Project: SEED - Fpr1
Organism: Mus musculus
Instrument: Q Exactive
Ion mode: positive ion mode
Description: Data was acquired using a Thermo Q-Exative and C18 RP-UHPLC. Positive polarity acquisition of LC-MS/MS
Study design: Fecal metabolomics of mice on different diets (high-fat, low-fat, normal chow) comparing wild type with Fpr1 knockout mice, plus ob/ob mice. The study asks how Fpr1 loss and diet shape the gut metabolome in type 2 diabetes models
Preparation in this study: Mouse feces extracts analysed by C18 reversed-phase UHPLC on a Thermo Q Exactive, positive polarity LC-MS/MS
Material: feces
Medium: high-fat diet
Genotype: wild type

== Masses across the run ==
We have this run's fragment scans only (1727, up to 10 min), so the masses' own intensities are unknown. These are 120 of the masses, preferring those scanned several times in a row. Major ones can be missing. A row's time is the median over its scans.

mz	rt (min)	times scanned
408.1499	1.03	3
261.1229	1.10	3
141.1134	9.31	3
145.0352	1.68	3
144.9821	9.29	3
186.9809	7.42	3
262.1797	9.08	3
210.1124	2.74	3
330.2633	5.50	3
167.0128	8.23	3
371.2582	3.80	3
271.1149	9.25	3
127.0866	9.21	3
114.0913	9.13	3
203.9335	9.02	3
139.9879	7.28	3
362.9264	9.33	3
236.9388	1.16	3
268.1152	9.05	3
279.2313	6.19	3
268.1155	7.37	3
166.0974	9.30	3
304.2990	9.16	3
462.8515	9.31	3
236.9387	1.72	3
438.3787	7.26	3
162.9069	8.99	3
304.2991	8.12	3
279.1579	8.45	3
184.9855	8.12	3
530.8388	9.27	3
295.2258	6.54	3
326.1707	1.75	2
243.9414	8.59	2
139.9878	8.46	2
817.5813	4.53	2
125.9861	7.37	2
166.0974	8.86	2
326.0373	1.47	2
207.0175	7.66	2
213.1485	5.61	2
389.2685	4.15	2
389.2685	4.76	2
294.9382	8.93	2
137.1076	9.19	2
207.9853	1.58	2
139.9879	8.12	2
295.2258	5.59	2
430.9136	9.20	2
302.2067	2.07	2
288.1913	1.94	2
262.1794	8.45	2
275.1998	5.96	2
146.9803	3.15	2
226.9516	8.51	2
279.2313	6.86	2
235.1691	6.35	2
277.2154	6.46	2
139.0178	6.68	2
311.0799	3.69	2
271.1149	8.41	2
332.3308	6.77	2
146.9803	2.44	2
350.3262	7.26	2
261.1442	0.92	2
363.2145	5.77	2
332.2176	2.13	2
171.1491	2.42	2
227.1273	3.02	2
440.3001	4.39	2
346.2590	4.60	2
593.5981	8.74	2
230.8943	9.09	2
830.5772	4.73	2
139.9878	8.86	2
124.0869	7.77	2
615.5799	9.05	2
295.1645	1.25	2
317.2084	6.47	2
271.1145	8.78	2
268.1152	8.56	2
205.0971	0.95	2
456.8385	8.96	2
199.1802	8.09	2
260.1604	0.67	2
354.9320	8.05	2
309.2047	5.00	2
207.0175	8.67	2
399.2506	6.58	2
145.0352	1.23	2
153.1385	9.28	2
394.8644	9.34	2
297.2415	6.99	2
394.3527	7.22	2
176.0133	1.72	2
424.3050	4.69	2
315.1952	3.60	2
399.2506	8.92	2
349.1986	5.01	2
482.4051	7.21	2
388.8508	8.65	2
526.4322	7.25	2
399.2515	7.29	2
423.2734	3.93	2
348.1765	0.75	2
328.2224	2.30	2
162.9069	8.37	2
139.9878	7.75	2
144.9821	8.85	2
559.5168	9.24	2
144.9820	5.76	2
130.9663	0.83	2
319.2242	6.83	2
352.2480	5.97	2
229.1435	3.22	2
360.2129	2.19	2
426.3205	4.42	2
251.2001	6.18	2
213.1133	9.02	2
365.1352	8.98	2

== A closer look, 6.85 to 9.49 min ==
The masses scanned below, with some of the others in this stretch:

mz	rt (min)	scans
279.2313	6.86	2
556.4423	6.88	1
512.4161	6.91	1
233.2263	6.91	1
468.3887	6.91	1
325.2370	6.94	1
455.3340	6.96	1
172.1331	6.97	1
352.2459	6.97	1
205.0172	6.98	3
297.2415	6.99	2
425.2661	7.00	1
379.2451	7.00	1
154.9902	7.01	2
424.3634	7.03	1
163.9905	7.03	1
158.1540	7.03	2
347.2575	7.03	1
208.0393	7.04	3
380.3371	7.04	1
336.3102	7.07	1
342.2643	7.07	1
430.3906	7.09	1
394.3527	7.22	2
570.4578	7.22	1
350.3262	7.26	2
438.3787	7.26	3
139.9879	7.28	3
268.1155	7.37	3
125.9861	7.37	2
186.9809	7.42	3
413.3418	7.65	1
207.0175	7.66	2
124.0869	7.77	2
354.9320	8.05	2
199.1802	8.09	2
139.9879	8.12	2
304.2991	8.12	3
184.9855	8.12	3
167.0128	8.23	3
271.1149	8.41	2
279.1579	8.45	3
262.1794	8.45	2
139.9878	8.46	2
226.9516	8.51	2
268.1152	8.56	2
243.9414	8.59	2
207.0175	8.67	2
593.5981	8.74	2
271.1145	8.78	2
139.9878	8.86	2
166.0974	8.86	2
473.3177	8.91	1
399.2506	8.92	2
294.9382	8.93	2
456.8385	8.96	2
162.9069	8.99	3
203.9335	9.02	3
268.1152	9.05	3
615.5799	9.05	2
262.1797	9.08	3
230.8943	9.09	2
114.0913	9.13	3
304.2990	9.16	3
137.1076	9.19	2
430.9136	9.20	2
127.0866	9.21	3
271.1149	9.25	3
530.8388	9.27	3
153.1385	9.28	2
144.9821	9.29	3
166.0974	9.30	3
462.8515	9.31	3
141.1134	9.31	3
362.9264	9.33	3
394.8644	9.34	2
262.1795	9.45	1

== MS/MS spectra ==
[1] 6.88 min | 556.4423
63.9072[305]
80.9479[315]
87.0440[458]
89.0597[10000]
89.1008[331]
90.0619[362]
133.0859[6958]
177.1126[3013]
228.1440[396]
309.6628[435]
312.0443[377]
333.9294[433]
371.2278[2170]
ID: Likely Octaethylene glycol monododecyl ether, CCCCCCCCCCCCOCCOCCOCCOCCOCCOCCOCCOCCO or a close isomer (C28H58O9, [M+NH4]+). Confidence 0.74. Class: Organooxygen compounds.
Peak assignments: 87.0440 = C4H7O2+; 89.0597 = C4H9O2+; 133.0859 = C6H13O3+; 177.1126 = C8H17O4+; 371.2278 = C16H35O9+

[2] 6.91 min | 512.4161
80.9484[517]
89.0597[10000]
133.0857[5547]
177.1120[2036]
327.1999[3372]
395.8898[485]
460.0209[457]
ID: Likely formula C26H54O8 ([M+NH4]+, ion C26H58NO8+). Confidence 0.96. Class: Organooxygen compounds.
Peak assignments: 89.0597 = C4H9O2+; 133.0857 = C6H13O3+; 177.1120 = C8H17O4+; 327.1999 = C14H31O8+

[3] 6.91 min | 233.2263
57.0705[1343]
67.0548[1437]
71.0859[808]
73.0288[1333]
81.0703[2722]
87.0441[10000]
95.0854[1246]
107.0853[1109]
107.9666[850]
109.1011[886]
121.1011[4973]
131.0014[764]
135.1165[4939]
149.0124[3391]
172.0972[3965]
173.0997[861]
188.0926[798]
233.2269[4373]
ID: Composition C17H29+; not identified further. A better scan would help confirm this.

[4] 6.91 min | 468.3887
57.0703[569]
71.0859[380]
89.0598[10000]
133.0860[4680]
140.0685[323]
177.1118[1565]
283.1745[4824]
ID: Likely formula C24H50O7 ([M+NH4]+, ion C24H54NO7+). Confidence 0.89. Class: Organooxygen compounds.
Peak assignments: 57.0703 = C4H9+; 283.1745 = C12H27O7+
Ranked candidates for C24H50O7 [M+NH4]+: Hexaethylene glycol monododecyl ether, CCCCCCCCCCCCOCCOCCOCCOCCOCCOCCO, p=15%; CCCCCCCCCCC(C)OCCOCCOCCOCCOCCOCCO (in silico), p=5%; CCCCCCCC(CCCC)OCCOCCOCCOCCOCCOCCO, p=4%; something else, p=76%

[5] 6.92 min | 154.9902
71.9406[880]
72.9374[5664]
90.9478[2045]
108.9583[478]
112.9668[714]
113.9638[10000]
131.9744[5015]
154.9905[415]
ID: Reads as inorganic or metal-containing ion. Confidence 0.80.

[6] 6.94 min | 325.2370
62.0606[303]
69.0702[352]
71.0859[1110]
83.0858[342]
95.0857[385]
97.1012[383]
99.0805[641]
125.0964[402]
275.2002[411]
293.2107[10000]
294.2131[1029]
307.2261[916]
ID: Composition C19H33O4+; not identified further. Confidence 1.00. Class: Fatty Acyls.
Peak assignments: 71.0859 = C5H11+; 99.0805 = C6H11O+; 125.0964 = C8H13O+; 275.2002 = C18H27O2+; 293.2107 = C18H29O3+ loss of CH4O; 307.2261 = C19H31O3+ loss of H2O

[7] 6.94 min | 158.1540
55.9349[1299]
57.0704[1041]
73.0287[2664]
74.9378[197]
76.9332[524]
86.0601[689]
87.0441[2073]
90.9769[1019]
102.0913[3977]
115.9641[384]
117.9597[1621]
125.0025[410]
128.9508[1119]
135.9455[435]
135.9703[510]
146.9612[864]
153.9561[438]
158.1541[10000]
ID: Likely formula C9H19NO ([M+H]+, ion C9H20NO+).

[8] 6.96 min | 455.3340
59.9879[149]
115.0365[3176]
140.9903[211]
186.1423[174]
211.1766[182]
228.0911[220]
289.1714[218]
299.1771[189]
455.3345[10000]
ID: Best ion formula, uncertain: C24H48NaO6+. Confidence 0.75.
Peak assignments: 115.0365 = C3H8NaO3+; 455.3345 = C24H48NaO6+ precursor

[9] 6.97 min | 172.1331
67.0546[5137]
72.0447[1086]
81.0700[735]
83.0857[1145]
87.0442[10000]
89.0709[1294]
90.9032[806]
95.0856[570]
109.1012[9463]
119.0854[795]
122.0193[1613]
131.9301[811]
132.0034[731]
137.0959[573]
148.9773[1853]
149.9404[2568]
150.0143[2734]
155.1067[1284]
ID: Likely formula C9H14O2 ([M+NH4]+, ion C9H18NO2+). Confidence 0.86.
Peak assignments: 67.0546 = C5H7+; 81.0700 = C6H9+ loss of C3H9NO2; 83.0857 = C6H11+ loss of C3H7NO2; 87.0442 = C4H7O2+ loss of C5H11N; 95.0856 = C7H11+ loss of C2H7NO2; 109.1012 = C8H13+ loss of CH5NO2; 119.0854 = C9H11+ loss of 2 H2O + NH3; 137.0959 = C9H13O+ loss of H2O + NH3; 155.1067 = C9H15O2+ loss of NH3

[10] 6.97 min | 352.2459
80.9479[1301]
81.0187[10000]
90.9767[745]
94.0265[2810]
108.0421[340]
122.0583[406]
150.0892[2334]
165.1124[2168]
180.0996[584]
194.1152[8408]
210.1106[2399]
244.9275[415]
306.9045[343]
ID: Likely formula C18H35NO4 ([M+Na]+, ion C18H35NNaO4+). Confidence 0.77.
Peak assignments: 94.0265 = C3H5NNaO+; 122.0583 = C5H9NNaO+; 150.0892 = C7H13NNaO+; 165.1124 = C7H17O4+; 180.0996 = C8H15NNaO2+; 194.1152 = C9H17NNaO2+; 210.1106 = C9H17NNaO3+
Ranked candidates for C18H35NO4 [M+Na]+: CCCCCCCCC1OOC(CCCCCCCC(N)=O)O1 (in silico), p=19%; something else, p=81%

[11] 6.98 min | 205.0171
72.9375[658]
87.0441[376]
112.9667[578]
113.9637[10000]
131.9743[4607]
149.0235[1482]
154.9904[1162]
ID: Reads as inorganic or metal-containing ion. Confidence 0.80.

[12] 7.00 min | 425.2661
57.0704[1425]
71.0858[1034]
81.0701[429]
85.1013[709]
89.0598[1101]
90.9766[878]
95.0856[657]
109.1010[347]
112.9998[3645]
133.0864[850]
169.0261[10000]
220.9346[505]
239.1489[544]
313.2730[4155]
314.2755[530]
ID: [M+H]+ of C20H41O7P; a weak lead is CCCCCCCCCCCCCCCC(=O)OCC(O)COP(=O)(O)OC or something close to it. Confidence 0.66. Class: Glycerophospholipids.
Peak assignments: 57.0704 = C4H9+; 71.0858 = C5H11+; 81.0701 = C6H9+; 85.1013 = C6H13+; 89.0598 = C4H9O2+; 95.0856 = C7H11+; 112.9998 = CH6O4P+; 133.0864 = C6H13O3+; 169.0261 = C4H10O5P+; 313.2730 = C19H37O3+

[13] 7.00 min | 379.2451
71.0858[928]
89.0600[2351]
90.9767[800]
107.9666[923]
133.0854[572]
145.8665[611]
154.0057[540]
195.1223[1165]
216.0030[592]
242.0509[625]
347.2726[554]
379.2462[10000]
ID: Likely formula C20H36O5 ([M+Na]+, ion C20H36NaO5+). This ion alone may not settle the call. Confidence 0.72.
Peak assignments: 71.0858 = C5H11+; 195.1223 = C8H19O5+; 379.2462 = C20H36NaO5+ precursor

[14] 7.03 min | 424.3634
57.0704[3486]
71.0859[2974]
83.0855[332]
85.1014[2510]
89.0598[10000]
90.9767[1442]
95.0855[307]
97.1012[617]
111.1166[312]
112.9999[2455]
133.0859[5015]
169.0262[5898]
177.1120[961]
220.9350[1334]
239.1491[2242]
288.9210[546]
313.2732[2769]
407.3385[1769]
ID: [M+NH4]+ of C22H46O6; a weak lead is Laureth-5, CCCCCCCCCCCCOCCOCCOCCOCCOCCO or something close to it. Confidence 0.59. Class: Organooxygen compounds.
Peak assignments: 57.0704 = C4H9+; 71.0859 = C5H11+; 85.1014 = C6H13+; 97.1012 = C7H13+; 239.1491 = C10H23O6+; 313.2732 = C19H37O3+; 407.3385 = C22H47O6+ loss of NH3

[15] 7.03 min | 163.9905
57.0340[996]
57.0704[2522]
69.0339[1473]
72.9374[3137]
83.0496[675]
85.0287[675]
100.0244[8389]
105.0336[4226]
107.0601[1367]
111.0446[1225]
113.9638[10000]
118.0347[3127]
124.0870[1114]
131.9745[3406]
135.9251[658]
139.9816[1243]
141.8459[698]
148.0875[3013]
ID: Likely iron adduct ion: FeC5H6N3+. Confidence 0.88.

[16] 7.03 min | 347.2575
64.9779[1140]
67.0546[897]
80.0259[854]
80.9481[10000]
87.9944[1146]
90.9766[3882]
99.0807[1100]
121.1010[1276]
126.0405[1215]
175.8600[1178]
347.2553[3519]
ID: Best ion formula, uncertain: C22H35O3+.

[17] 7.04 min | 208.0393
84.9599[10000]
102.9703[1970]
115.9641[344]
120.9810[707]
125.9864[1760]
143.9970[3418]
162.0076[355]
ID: Likely calcium adduct ion: CaC7H10N3O2+. Confidence 0.80.

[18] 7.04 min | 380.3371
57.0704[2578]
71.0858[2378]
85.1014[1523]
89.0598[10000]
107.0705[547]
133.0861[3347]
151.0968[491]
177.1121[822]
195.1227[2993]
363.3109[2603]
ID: Likely 3,6,9,12-Tetraoxatetracosan-1-ol, CCCCCCCCCCCCOCCOCCOCCOCCO or a close isomer (C20H42O5, [M+NH4]+). Confidence 0.80. Class: Organooxygen compounds.
Peak assignments: 57.0704 = C4H9+; 71.0858 = C5H11+; 85.1014 = C6H13+; 107.0705 = C4H11O3+; 151.0968 = C6H15O4+; 195.1227 = C8H19O5+; 363.3109 = C20H43O5+ loss of NH3

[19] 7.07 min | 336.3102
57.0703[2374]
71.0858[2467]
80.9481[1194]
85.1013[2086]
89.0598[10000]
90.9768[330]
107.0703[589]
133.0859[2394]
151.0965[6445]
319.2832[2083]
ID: [M+NH4]+ of C18H38O4; a weak lead is Triethylene Glycol Monododecyl Ether, CCCCCCCCCCCCOCCOCCOCCO or something close to it. Confidence 0.70. Class: Organooxygen compounds.
Peak assignments: 57.0703 = C4H9+; 71.0858 = C5H11+; 85.1013 = C6H13+; 107.0703 = C4H11O3+; 151.0965 = C6H15O4+; 319.2832 = C18H39O4+ loss of NH3

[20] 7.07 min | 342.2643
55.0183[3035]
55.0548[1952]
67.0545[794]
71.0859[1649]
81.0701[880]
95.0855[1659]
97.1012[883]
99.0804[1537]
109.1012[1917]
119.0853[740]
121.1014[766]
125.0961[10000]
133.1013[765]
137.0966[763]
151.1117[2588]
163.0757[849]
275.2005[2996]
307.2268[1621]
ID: Likely formula C19H32O4 ([M+NH4]+, ion C19H36NO4+). Confidence 0.95.
Peak assignments: 55.0183 = C3H3O+; 55.0548 = C4H7+; 67.0545 = C5H7+; 71.0859 = C5H11+; 81.0701 = C6H9+; 95.0855 = C7H11+; 97.1012 = C7H13+; 99.0804 = C6H11O+; 109.1012 = C8H13+; 119.0853 = C9H11+; 121.1014 = C9H13+; 125.0961 = C8H13O+; 133.1013 = C10H13+; 137.0966 = C9H13O+; 151.1117 = C10H15O+; 163.0757 = C10H11O2+; 275.2005 = C18H27O2+; 307.2268 = C19H31O3+ loss of H2O + NH3
Ranked candidates for C19H32O4 [M+NH4]+: methyl 9-oxo-11-(3-pentyloxiran-2-ylidene)undecanoate, CCCCCC1OC1=CCC(=O)CCCCCCCC(=O)OC, p=6%; something else, p=94%

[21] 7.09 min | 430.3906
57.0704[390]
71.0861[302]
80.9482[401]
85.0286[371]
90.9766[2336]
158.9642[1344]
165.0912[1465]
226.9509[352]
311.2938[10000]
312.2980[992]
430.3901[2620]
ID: [M]+ of C25H52NO4; a weak lead is bis(2-hydroxyethyl)-methyl-(2-octadecanoyloxyethyl)azanium, CCCCCCCCCCCCCCCCCC(=O)OCC[N+](C)(CCO)CCO or something close to it. Confidence 0.57.
Peak assignments: 165.0912 = C10H13O2+; 311.2938 = C20H39O2+; 430.3901 = C25H52NO4+ precursor

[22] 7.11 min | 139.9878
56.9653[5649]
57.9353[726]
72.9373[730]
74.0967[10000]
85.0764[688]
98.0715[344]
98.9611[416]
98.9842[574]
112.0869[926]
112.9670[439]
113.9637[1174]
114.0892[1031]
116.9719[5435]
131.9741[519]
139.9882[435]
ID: Reads as inorganic or metal-containing ion. Confidence 0.80.

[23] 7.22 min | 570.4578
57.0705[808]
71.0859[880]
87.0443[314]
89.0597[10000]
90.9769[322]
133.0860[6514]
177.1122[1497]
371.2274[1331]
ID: Likely formula C29H60O9 ([M+NH4]+, ion C29H64NO9+). Confidence 0.94. Class: Organooxygen compounds.
Peak assignments: 57.0705 = C4H9+; 71.0859 = C5H11+; 89.0597 = C4H9O2+; 133.0860 = C6H13O3+; 177.1122 = C8H17O4+; 371.2274 = C16H35O9+
Ranked candidates for C29H60O9 [M+NH4]+: CCCCCCCCCCCC(C)OCCOCCOCCOCCOCCOCCOCCOCCO, p=26%; CCCCCCCCCCCCCOCCOCCOCCOCCOCCOCCOCCOCCO, p=14%; CCCCCCCCCCC(CC)OCCOCCOCCOCCOCCOCCOCCOCCO (in silico), p=4%; CCCCCCC(CCCCCC)OCCOCCOCCOCCOCCOCCOCCOCCO (in silico), p=3%; something else, p=53%

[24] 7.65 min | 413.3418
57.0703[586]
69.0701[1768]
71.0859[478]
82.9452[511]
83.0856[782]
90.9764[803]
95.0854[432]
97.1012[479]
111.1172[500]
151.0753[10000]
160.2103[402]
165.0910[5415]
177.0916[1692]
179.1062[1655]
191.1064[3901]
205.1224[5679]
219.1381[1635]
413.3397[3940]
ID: Composition C28H45O2+; not identified further. Confidence 0.99. Class: Prenol lipids.
Peak assignments: 57.0703 = C4H9+; 69.0701 = C5H9+; 71.0859 = C5H11+; 83.0856 = C6H11+; 95.0854 = C7H11+; 97.1012 = C7H13+; 111.1172 = C8H15+; 151.0753 = C9H11O2+; 165.0910 = C10H13O2+; 177.0916 = C11H13O2+; 179.1062 = C11H15O2+; 191.1064 = C12H15O2+; 205.1224 = C13H17O2+; 219.1381 = C14H19O2+; 413.3397 = C28H45O2+ precursor

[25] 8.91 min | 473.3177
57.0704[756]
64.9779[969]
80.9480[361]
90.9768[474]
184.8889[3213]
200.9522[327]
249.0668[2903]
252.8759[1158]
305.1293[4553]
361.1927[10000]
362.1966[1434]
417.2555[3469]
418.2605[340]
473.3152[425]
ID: Likely formula C29H45O3P ([M+H]+, ion C29H46O3P+). Confidence 0.90. Class: Benzene and substituted derivatives.
Peak assignments: 57.0704 = C4H9+; 249.0668 = C13H14O3P+; 305.1293 = C17H22O3P+; 361.1927 = C21H30O3P+; 417.2555 = C25H38O3P+ loss of C4H8; 473.3152 = C29H46O3P+ precursor
Ranked candidates for C29H45O3P [M+H]+: CC(C)(C)c1ccc(OP(C)(=O)Oc2ccc(C(C)(C)C)cc2C(C)(C)C)c(C(C)(C)C)c1, p=25%; bis(2,4-ditert-butylphenyl) methyl phosphite, COP(Oc1ccc(C(C)(C)C)cc1C(C)(C)C)Oc1ccc(C(C)(C)C)cc1C(C)(C)C, p=14%; Cc1cc(C(C)(C)C)c(OP(O)Oc2ccc(C(C)(C)C)cc2C(C)(C)C)c(C(C)(C)C)c1, p=11%; something else, p=50%

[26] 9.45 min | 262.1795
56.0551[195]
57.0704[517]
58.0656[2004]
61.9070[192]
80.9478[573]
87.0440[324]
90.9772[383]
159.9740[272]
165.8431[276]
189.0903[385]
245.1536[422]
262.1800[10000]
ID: Composition C16H24NO2+; not identified further. Confidence 0.99.
Peak assignments: 57.0704 = C4H9+; 58.0656 = C3H8N+; 87.0440 = C4H7O2+; 189.0903 = C12H13O2+ loss of C4H11N; 245.1536 = C16H21O2+ loss of NH3; 262.1800 = C16H24NO2+ precursor

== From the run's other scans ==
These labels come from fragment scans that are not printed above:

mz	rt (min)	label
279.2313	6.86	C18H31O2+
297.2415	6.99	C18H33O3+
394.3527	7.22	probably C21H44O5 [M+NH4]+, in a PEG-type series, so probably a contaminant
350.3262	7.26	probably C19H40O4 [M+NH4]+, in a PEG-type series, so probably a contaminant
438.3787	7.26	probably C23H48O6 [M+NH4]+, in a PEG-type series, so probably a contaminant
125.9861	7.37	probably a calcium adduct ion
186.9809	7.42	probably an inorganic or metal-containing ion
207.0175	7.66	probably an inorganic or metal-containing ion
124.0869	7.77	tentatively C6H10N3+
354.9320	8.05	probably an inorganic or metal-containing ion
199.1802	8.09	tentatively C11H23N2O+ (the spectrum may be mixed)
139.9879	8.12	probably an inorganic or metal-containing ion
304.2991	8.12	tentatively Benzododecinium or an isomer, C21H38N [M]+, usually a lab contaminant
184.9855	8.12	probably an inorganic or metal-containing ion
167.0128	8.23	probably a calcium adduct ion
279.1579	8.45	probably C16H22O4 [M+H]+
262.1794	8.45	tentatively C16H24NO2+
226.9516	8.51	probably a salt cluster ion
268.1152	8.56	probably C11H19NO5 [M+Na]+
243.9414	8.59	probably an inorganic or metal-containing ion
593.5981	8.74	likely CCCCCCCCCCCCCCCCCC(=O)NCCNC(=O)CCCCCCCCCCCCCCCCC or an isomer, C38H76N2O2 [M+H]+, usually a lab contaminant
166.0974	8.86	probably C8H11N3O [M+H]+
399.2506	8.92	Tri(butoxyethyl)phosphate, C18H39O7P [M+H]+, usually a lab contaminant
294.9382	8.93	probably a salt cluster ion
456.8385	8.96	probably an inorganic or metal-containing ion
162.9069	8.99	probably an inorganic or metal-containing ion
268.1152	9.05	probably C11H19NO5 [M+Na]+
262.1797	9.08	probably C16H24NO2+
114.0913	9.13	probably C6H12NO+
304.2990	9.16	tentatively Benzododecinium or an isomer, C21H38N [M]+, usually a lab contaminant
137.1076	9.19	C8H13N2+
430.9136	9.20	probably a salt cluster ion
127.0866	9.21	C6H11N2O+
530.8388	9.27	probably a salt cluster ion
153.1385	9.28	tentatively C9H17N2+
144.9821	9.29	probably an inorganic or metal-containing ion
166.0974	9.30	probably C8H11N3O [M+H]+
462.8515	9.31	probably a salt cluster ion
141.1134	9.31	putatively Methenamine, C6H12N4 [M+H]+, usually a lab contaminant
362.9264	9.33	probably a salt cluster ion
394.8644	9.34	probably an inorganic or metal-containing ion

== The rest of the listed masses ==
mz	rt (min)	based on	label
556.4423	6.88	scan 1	likely Octaethylene glycol monododecyl ether or an isomer, C28H58O9 [M+NH4]+, usually a lab contaminant
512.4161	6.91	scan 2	probably C26H54O8 [M+NH4]+, in a PEG-type series, so probably a contaminant
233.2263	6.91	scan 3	probably C17H29+
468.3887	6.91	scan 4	probably C24H50O7 [M+NH4]+, in a PEG-type series, so probably a contaminant
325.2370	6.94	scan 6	C19H33O4+
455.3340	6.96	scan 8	tentatively C24H48NaO6+
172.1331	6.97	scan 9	probably C9H14O2 [M+NH4]+
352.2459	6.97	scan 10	probably C18H35NO4 [M+Na]+
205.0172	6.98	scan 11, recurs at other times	probably an inorganic or metal-containing ion (perhaps background, or a peak's tail)
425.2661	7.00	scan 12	tentatively CCCCCCCCCCCCCCCC(=O)OCC(O)COP(=O)(O)OC or an isomer, C20H41O7P [M+H]+
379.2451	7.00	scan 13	probably C20H36O5 [M+Na]+
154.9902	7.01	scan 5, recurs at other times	probably an inorganic or metal-containing ion (perhaps background, or a peak's tail)
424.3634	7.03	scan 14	tentatively Laureth-5 or an isomer, C22H46O6 [M+NH4]+, usually a lab contaminant
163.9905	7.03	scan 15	probably an iron adduct ion
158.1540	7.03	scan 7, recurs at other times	probably C9H19NO [M+H]+ (perhaps background, or a peak's tail)
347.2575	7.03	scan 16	tentatively C22H35O3+
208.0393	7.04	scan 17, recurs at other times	probably a calcium adduct ion (perhaps background, or a peak's tail)
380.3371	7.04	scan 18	likely 3,6,9,12-Tetraoxatetracosan-1-ol or an isomer, C20H42O5 [M+NH4]+, usually a lab contaminant
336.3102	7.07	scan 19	tentatively Triethylene Glycol Monododecyl Ether or an isomer, C18H38O4 [M+NH4]+, usually a lab contaminant
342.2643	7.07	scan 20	probably C19H32O4 [M+NH4]+
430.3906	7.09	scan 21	tentatively bis(2-hydroxyethyl)-methyl-(2-octadecanoyloxyethyl)azanium or an isomer, C25H52NO4 [M]+, usually a lab contaminant
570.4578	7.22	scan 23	probably C29H60O9 [M+NH4]+, in a PEG-type series, so probably a contaminant
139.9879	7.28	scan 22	probably an inorganic or metal-containing ion
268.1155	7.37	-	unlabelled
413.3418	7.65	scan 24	C28H45O2+
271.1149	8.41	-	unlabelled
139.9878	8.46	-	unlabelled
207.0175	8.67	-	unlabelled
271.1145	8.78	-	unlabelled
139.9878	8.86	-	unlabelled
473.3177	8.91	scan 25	probably C29H45O3P [M+H]+
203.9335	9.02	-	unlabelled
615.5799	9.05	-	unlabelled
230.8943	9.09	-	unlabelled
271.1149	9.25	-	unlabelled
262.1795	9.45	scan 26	C16H24NO2+